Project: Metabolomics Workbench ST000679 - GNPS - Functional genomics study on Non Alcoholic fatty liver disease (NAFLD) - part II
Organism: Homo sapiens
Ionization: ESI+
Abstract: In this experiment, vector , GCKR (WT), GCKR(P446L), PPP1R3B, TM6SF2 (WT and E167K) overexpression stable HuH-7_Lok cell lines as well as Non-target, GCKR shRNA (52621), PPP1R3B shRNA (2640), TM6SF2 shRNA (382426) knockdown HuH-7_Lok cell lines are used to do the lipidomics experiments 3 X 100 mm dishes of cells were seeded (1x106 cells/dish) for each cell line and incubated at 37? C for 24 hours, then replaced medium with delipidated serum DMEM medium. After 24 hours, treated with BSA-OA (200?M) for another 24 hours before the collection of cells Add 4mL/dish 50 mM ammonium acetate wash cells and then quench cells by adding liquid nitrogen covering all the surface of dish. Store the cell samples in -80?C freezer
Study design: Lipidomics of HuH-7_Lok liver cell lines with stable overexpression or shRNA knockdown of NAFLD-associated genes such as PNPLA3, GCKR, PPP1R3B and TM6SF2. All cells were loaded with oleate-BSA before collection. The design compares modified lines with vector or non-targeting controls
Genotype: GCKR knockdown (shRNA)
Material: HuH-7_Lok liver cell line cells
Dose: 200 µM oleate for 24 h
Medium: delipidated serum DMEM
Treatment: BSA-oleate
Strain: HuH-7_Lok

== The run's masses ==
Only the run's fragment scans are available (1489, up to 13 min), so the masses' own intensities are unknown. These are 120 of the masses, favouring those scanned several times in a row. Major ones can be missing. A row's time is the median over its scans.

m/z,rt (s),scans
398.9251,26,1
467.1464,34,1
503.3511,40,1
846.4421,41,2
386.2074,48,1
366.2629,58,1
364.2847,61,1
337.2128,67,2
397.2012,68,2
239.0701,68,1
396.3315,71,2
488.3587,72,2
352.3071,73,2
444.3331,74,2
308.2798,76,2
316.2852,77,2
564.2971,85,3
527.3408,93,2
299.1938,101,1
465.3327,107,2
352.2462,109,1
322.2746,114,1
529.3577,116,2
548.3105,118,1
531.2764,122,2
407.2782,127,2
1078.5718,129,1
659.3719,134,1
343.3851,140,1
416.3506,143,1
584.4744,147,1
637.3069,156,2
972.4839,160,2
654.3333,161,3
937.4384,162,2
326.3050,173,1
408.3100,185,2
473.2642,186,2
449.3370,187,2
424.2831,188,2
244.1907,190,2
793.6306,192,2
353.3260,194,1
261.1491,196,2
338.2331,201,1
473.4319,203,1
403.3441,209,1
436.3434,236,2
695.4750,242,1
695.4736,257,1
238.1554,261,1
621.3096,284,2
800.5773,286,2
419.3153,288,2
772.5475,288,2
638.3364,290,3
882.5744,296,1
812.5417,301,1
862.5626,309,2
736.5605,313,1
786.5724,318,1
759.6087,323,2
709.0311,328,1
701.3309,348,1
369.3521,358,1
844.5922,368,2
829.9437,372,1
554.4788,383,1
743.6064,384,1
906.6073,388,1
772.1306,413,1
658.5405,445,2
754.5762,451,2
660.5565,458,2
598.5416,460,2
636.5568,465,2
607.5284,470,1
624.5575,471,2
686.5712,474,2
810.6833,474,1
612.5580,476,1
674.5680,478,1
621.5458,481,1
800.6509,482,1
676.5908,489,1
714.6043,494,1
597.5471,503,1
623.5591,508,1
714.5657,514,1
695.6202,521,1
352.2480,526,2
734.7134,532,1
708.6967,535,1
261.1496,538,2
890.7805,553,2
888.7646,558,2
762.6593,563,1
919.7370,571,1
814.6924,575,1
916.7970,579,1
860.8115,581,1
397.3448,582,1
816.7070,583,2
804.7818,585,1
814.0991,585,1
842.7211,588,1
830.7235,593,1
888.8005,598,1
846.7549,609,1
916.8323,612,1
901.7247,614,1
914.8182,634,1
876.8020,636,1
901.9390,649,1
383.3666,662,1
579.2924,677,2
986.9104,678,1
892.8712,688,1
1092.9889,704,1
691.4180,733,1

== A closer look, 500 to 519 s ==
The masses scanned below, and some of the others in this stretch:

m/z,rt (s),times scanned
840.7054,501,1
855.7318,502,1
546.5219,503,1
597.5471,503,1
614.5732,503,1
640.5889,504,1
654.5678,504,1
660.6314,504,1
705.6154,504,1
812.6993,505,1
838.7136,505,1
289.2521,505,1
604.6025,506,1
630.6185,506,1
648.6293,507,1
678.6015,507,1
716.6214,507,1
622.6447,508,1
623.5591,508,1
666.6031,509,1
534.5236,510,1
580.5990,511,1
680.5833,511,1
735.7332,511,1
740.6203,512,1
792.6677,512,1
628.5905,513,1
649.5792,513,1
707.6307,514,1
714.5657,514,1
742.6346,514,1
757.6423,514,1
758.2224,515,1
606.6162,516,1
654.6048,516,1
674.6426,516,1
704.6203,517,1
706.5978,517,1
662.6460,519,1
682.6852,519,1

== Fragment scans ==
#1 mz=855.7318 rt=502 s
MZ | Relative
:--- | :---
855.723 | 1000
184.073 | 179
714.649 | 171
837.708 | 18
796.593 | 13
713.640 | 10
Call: SM 45:2;O2, C50H99N2O6P, [M+H]+; sphingomyelin by its class-specific fragments.
Fragment ions: 184.073 C5H15NO4P+ | 714.649 C43H89NO4P+ | 855.723 C50H100N2O6P+ precursor

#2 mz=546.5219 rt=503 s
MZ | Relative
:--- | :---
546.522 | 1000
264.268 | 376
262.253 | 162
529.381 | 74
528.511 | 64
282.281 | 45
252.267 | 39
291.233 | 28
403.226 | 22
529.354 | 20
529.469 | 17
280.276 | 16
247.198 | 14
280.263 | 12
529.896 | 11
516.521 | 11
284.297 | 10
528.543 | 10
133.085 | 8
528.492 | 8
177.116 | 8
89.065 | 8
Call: [M+H-H2O]+ of Cer 36:2;O2, C36H69NO3 (rule-based lipid annotation).
Fragment ions: 252.267 C17H34N+ | 262.253 C18H32N+ | 264.268 C18H34N+ | 282.281 C18H36NO+ | 291.233 C19H31O2+ | 528.511 C36H66NO+ (loss of H2O) | 546.522 C36H68NO2+ precursor

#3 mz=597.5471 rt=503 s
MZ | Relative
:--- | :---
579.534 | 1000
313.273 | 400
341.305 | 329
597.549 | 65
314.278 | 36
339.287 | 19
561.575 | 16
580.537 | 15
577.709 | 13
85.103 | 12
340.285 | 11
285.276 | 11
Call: Ion C37H73O5+, likely [M+H]+ of C37H72O5; structure open.
Fragment ions: 313.273 C19H37O3+ | 341.305 C21H41O3+ | 579.534 C37H71O4+ (loss of H2O) | 597.549 C37H73O5+ precursor

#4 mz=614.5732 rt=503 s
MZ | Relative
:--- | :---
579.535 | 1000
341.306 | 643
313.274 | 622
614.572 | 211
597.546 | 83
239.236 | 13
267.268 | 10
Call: Comes out with scan 3, and together they fit one molecule, C37H72O5, as [M+H]+ there and [M+NH4]+ here. Lipid: DG 16:0_18:0 (C37H72O5, [M+NH4]+). The spectrum gives chain length, not branching or attachment site.
Fragment ions: 313.274 C19H37O3+ | 341.306 C21H41O3+ | 579.535 C37H71O4+ (loss of H2O + NH3) | 597.546 C37H73O5+ (loss of NH3) | 614.572 C37H76NO5+ precursor

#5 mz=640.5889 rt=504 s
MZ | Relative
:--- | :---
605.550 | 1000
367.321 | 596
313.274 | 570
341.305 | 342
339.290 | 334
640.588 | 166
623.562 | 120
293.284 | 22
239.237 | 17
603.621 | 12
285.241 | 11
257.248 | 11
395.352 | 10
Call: Fragments are those of a diacylglycerol. Mass fits DG 36:1, C39H74O5, as [M+NH4]+.
Fragment ions: 313.274 C19H37O3+ | 339.290 C21H39O3+ | 341.305 C21H41O3+ | 367.321 C23H43O3+ | 605.550 C39H73O4+ (loss of H2O + NH3) | 623.562 C39H75O5+ (loss of NH3) | 640.588 C39H78NO5+ precursor

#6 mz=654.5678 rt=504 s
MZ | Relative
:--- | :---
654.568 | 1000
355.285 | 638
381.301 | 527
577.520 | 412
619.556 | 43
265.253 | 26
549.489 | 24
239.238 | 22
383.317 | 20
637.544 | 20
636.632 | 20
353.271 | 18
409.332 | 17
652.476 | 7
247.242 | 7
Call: Ion C39H76NO6+, likely [M+NH4]+ of C39H72O6; structure open. Likely class: Glycerolipids.
Fragment ions: 265.253 C18H33O+ | 355.285 C21H39O4+ | 381.301 C23H41O4+ | 577.520 C37H69O4+ (loss of C2H7NO2) | 654.568 C39H76NO6+ precursor

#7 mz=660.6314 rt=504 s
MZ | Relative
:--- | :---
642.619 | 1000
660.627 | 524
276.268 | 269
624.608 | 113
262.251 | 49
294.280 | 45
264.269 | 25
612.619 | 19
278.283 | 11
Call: Ion C43H82NO3+, likely [M+H]+ of C43H81NO3; structure open.
Fragment ions: 262.251 C18H32N+ | 276.268 C19H34N+ | 294.280 C19H36NO+ | 624.608 C43H78NO+ (loss of 2 H2O) | 642.619 C43H80NO2+ (loss of H2O) | 660.627 C43H82NO3+ precursor

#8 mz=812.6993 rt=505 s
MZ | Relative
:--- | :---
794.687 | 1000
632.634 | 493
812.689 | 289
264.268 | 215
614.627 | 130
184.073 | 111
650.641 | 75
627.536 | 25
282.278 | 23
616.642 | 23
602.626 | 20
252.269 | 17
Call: Ion C48H94NO8+, likely [M+H]+ of C48H93NO8; structure open. Likely class: Sphingolipids.
Fragment ions: 264.268 C18H34N+ | 614.627 C42H80NO+ | 632.634 C42H82NO2+ | 650.641 C42H84NO3+ | 794.687 C48H92NO7+ (loss of H2O) | 812.689 C48H94NO8+ precursor

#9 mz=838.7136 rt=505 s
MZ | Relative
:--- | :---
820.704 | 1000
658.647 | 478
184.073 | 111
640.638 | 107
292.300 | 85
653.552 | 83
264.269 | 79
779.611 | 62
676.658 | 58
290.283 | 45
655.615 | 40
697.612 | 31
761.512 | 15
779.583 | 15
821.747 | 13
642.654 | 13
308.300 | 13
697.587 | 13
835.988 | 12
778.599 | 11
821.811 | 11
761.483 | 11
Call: Ion C50H96NO8+, likely [M+H]+ of C50H95NO8; structure open. Likely class: Sphingolipids.
Fragment ions: 264.269 C18H34N+ | 290.283 C20H36N+ | 292.300 C20H38N+ | 640.638 C44H82NO+ | 658.647 C44H84NO2+ | 676.658 C44H86NO3+ | 820.704 C50H94NO7+ (loss of H2O)

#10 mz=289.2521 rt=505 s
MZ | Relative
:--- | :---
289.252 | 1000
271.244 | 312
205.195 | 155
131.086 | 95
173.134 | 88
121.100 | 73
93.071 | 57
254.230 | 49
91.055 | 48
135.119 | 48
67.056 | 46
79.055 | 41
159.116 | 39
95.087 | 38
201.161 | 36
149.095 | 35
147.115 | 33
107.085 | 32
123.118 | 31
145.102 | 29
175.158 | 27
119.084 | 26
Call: Tentative composition C20H33O+. May be an in-source fragment.

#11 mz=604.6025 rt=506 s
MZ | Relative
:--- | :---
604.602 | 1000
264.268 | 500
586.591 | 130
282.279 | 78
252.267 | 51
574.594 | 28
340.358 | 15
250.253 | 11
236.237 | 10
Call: Composition C40H78NO2+; not identified further. Likely class: Sphingolipids.
Fragment ions: 252.267 C17H34N+ | 264.268 C18H34N+ | 282.279 C18H36NO+ | 574.594 C39H76NO+ (loss of CH2O) | 586.591 C40H76NO+ (loss of H2O) | 604.602 C40H78NO2+ precursor

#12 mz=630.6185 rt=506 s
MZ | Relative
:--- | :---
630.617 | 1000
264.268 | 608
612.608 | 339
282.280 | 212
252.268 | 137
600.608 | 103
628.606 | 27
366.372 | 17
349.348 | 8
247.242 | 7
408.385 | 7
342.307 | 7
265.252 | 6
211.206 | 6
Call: Composition C42H80NO2+; not identified further. Likely class: Sphingolipids.
Fragment ions: 252.268 C17H34N+ | 264.268 C18H34N+ | 282.280 C18H36NO+ | 600.608 C41H78NO+ (loss of CH2O) | 612.608 C42H78NO+ (loss of H2O) | 630.617 C42H80NO2+ precursor

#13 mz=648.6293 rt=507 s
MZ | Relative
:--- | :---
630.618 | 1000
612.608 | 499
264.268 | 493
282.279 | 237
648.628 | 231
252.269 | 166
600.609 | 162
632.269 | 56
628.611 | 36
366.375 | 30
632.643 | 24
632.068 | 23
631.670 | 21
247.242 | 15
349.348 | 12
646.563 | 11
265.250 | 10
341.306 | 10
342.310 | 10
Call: Level 3: Cer 18:1;O2/24:1 | C42H81NO3 | [M+H]+.
Fragment ions: 252.269 C17H34N+ | 264.268 C18H34N+ | 282.279 C18H36NO+ | 600.609 C41H78NO+ (loss of CH4O2) | 612.608 C42H78NO+ (loss of 2 H2O) | 630.618 C42H80NO2+ (loss of H2O) | 648.628 C42H82NO3+ precursor

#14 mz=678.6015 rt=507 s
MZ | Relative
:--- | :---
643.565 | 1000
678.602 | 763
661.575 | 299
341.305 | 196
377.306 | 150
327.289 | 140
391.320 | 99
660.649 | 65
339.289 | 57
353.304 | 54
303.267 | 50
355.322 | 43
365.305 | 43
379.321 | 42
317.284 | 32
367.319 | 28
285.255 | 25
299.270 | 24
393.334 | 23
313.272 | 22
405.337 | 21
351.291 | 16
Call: Ion C42H80NO5+, likely [M+NH4]+ of C42H76O5; structure open. Likely class: Glycerolipids.
Fragment ions: 303.267 C21H35O+ | 327.289 C20H39O3+ | 339.289 C21H39O3+ | 341.305 C21H41O3+ | 353.304 C22H41O3+ | 355.322 C22H43O3+ | 365.305 C23H41O3+ | 377.306 C24H41O3+ | 379.321 C24H43O3+ | 391.320 C25H43O3+ | 643.565 C42H75O4+ (loss of H2O + NH3) | 661.575 C42H77O5+ (loss of NH3) | 678.602 C42H80NO5+ precursor

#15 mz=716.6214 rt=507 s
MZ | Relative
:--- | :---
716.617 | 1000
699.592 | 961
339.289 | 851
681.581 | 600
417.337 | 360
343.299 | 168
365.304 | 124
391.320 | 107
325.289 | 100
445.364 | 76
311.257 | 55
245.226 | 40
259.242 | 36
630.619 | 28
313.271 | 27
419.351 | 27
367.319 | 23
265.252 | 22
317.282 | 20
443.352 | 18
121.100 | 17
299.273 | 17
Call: [M+NH4]+ of DG 18:1_24:4, C45H78O5 (rule-based lipid annotation).
Fragment ions: 245.226 C18H29+ | 311.257 C19H35O3+ | 325.289 C24H37+ | 339.289 C21H39O3+ | 343.299 C24H39O+ | 365.304 C23H41O3+ | 391.320 C25H43O3+ | 417.337 C27H45O3+ | 681.581 C45H77O4+ (loss of H2O + NH3) | 699.592 C45H79O5+ (loss of NH3) | 716.617 C45H82NO5+ precursor

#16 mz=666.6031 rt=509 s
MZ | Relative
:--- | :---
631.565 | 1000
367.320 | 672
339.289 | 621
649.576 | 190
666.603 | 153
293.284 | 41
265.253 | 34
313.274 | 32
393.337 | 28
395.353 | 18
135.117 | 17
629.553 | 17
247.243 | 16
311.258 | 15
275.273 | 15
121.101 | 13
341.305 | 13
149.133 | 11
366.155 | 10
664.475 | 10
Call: [M+NH4]+ of DG 18:1_20:1, C41H76O5 (rule-based lipid annotation).
Fragment ions: 293.284 C20H37O+ | 339.289 C21H39O3+ | 367.320 C23H43O3+ | 631.565 C41H75O4+ (loss of H2O + NH3) | 649.576 C41H77O5+ (loss of NH3) | 666.603 C41H80NO5+ precursor

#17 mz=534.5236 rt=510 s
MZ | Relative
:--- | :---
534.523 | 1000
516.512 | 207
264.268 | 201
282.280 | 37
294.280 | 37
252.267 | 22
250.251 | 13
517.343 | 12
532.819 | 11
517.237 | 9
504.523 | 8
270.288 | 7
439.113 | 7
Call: [M+H-H2O]+ of Cer 18:1;O2/17:0, C35H69NO3 (rule-based lipid annotation).
Fragment ions: 250.251 C17H32N+ | 252.267 C17H34N+ | 264.268 C18H34N+ | 282.280 C18H36NO+ | 294.280 C19H36NO+ | 516.512 C35H66NO+ (loss of H2O) | 534.523 C35H68NO2+ precursor

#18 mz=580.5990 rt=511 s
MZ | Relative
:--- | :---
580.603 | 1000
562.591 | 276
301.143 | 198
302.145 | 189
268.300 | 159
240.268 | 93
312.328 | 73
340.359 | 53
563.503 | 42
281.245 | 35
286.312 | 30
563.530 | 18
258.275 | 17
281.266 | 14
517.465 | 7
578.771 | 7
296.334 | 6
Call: Ion C38H78NO2+, likely [M+H]+ of C38H77NO2; structure open.
Candidates for C38H77NO2 [M+H]+, with the chance of each: N-[(2S,3R)-3-hydroxyoctadecan-2-yl]icosanamide, CCCCCCCCCCCCCCCCCCCC(=O)NC(C)C(O)CCCCCCCCCCCCCCC: 0.29 | N-(1-hydroxyoctadecan-2-yl)icosanamide, CCCCCCCCCCCCCCCCCCCC(=O)NC(CO)CCCCCCCCCCCCCCCC: 0.10 | other: 0.61
Fragment ions: 240.268 C16H34N+ | 268.300 C18H38N+ | 286.312 C18H40NO+ | 312.328 C20H42NO+ | 340.359 C22H46NO+ | 562.591 C38H76NO+ (loss of H2O) | 580.603 C38H78NO2+ precursor

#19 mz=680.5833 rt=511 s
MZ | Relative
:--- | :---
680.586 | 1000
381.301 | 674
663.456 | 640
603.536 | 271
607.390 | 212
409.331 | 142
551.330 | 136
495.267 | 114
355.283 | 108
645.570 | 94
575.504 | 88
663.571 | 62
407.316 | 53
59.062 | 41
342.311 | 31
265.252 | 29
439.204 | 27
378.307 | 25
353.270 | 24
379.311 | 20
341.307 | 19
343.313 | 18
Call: Ion C41H78NO6+, likely [M+NH4]+ of C41H74O6; structure open.
Fragment ions: 265.252 C18H33O+ | 355.283 C21H39O4+ | 381.301 C23H41O4+ | 407.316 C25H43O4+ | 409.331 C25H45O4+ | 575.504 C37H67O4+ | 603.536 C39H71O4+ (loss of C2H7NO2) | 645.570 C41H75NO4+• | 680.586 C41H78NO6+ precursor

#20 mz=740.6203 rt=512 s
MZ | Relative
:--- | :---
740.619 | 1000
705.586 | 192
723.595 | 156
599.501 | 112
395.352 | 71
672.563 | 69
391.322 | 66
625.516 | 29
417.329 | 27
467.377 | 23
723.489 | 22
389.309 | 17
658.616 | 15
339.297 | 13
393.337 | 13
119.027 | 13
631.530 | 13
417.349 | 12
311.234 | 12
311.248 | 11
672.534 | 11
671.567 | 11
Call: [M+NH4]+ of DG 44:7, C47H78O5 (rule-based lipid annotation).
Fragment ions: 391.322 C25H43O3+ | 393.337 C25H45O3+ | 395.352 C25H47O3+ | 467.377 C31H49NO2+• | 599.501 C39H67O4+ | 625.516 C41H69O4+ | 631.530 C40H71O5+ | 658.616 C43H80NO3+ (loss of C4H2O2) | 705.586 C47H77O4+ (loss of H2O + NH3) | 723.595 C47H79O5+ (loss of NH3) | 740.619 C47H82NO5+ precursor

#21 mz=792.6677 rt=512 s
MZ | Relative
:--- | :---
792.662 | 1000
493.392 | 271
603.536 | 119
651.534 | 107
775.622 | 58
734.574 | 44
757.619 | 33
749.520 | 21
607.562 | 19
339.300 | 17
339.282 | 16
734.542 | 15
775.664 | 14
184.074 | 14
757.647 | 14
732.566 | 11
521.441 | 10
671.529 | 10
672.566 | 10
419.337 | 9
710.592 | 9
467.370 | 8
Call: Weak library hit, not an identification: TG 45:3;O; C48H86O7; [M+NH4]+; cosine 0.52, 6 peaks.

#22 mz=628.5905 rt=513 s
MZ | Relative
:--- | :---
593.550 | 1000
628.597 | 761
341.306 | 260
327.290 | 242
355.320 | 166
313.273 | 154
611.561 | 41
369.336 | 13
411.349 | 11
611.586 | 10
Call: [M+NH4]+ of DG 35:0, C38H74O5 (rule-based lipid annotation).
Fragment ions: 313.273 C19H37O3+ | 327.290 C20H39O3+ | 341.306 C21H41O3+ | 355.320 C22H43O3+ | 593.550 C38H73O4+ (loss of H2O + NH3) | 611.561 C38H75O5+ (loss of NH3)

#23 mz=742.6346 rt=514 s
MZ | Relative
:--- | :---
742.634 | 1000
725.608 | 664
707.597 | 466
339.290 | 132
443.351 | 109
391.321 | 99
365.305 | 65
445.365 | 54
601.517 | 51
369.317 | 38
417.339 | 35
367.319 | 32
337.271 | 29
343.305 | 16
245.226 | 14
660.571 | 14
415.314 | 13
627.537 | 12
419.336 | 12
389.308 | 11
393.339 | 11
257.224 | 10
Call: Tentative composition C47H84NO5+.
Fragment ions: 337.271 C21H37O3+ | 339.290 C21H39O3+ | 365.305 C23H41O3+ | 367.319 C23H43O3+ | 369.317 C26H41O+ | 391.321 C25H43O3+ | 417.339 C27H45O3+ | 443.351 C29H47O3+ | 445.365 C29H49O3+ | 601.517 C39H69O4+ | 707.597 C47H79O4+ (loss of H2O + NH3) | 725.608 C47H81O5+ (loss of NH3) | 742.634 C47H84NO5+ precursor

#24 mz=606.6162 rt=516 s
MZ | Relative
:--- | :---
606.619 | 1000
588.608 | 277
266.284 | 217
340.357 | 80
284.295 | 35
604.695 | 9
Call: Composition C40H80NO2+; not identified further. Likely class: Sphingolipids.
Fragment ions: 266.284 C18H36N+ | 284.295 C18H38NO+ | 340.357 C22H46NO+ | 588.608 C40H78NO+ (loss of H2O) | 606.619 C40H80NO2+ precursor

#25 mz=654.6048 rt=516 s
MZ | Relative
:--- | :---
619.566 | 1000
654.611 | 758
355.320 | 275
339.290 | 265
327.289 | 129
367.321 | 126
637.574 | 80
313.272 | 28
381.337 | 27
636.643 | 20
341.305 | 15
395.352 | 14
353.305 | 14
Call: Lipid: DG 37:1 (C40H76O5, [M+NH4]+).
Fragment ions: 327.289 C20H39O3+ | 339.290 C21H39O3+ | 355.320 C22H43O3+ | 367.321 C23H43O3+ | 619.566 C40H75O4+ (loss of H2O + NH3) | 637.574 C40H77O5+ (loss of NH3)

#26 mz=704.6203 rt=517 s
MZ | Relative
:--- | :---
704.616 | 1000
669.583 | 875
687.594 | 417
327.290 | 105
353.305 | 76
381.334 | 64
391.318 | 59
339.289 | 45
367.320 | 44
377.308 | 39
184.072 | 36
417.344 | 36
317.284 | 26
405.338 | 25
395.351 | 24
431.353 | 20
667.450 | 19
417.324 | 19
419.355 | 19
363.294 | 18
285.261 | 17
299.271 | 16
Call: Ion C44H82NO5+, likely [M+NH4]+ of C44H78O5; structure open. Likely class: Glycerolipids.
Fragment ions: 327.290 C20H39O3+ | 339.289 C21H39O3+ | 353.305 C22H41O3+ | 367.320 C23H43O3+ | 381.334 C24H45O3+ | 391.318 C25H43O3+ | 669.583 C44H77O4+ (loss of H2O + NH3) | 687.594 C44H79O5+ (loss of NH3) | 704.616 C44H82NO5+ precursor

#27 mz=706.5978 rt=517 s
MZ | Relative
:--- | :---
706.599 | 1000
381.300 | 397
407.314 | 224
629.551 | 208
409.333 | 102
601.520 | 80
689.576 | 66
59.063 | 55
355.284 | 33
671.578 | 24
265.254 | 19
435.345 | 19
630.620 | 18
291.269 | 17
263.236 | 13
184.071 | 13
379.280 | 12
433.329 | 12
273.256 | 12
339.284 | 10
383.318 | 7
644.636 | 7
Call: Tentative composition C43H80NO6+.
Fragment ions: 265.254 C18H33O+ | 291.269 C20H35O+ | 355.284 C21H39O4+ | 381.300 C23H41O4+ | 407.314 C25H43O4+ | 409.333 C25H45O4+ | 435.345 C27H47O4+ | 601.520 C39H69O4+ | 629.551 C41H73O4+ (loss of C2H7NO2) | 689.576 C43H77O6+ (loss of NH3) | 706.599 C43H80NO6+ precursor

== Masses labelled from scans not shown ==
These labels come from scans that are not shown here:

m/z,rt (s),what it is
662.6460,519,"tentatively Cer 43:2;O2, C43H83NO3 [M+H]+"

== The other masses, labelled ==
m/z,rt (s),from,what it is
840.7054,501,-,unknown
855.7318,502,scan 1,"SM 45:2;O2, C50H99N2O6P [M+H]+"
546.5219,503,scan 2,"Cer 36:2;O2, C36H69NO3 [M+H-H2O]+"
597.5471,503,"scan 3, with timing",probably [M+H]+ of the molecule that gives 614.5732 (DG 16:0_18:0)
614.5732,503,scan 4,"DG 16:0_18:0, C37H72O5 [M+NH4]+"
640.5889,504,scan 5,"DG 36:1, C39H74O5 [M+NH4]+"
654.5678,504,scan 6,probably C39H72O6 [M+NH4]+
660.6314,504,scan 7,probably C43H81NO3 [M+H]+
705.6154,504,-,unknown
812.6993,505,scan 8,probably C48H93NO8 [M+H]+
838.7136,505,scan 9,probably C50H95NO8 [M+H]+
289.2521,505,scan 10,tentatively C20H33O+
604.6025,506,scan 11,C40H78NO2+
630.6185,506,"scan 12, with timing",probably [M+H-H2O]+ of the molecule that gives 648.6293 (Cer 18:1;O2/24:1)
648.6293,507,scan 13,"Cer 18:1;O2/24:1, C42H81NO3 [M+H]+"
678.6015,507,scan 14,probably C42H76O5 [M+NH4]+
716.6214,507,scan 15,"DG 18:1_24:4, C45H78O5 [M+NH4]+"
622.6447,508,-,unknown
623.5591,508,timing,probably [M+H]+ of the molecule that gives 640.5889 (DG 36:1)
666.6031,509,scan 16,"DG 18:1_20:1, C41H76O5 [M+NH4]+"
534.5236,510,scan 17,"Cer 18:1;O2/17:0, C35H69NO3 [M+H-H2O]+"
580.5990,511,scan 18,probably C38H77NO2 [M+H]+
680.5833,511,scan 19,probably C41H74O6 [M+NH4]+
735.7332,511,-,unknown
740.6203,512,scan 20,"DG 44:7, C47H78O5 [M+NH4]+"
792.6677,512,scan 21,unknown
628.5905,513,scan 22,"DG 35:0, C38H74O5 [M+NH4]+"
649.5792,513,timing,probably [M+H]+ of the molecule that gives 666.6031 (DG 18:1_20:1)
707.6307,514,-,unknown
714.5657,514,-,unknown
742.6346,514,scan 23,tentatively C47H84NO5+
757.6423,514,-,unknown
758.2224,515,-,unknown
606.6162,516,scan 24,C40H80NO2+
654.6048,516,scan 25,"DG 37:1, C40H76O5 [M+NH4]+"
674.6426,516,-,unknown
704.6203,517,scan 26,probably C44H78O5 [M+NH4]+
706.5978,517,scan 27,tentatively C43H80NO6+
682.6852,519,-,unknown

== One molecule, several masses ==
- At 503 s, 2 masses probably come from one molecule, DG 16:0_18:0 (C37H72O5): 614.5732 [M+NH4]+ and 597.5471 [M+H]+.
- At 504 s, 2 masses probably come from one molecule, DG 36:1 (C39H74O5): 640.5889 [M+NH4]+ and 623.5591 [M+H]+.
- At 507 s, 2 masses probably come from one molecule, Cer 18:1;O2/24:1 (C42H81NO3): 648.6293 [M+H]+ and 630.6185 [M+H-H2O]+.
- At 509 s, 2 masses probably come from one molecule, DG 18:1_20:1 (C41H76O5): 666.6031 [M+NH4]+ and 649.5792 [M+H]+.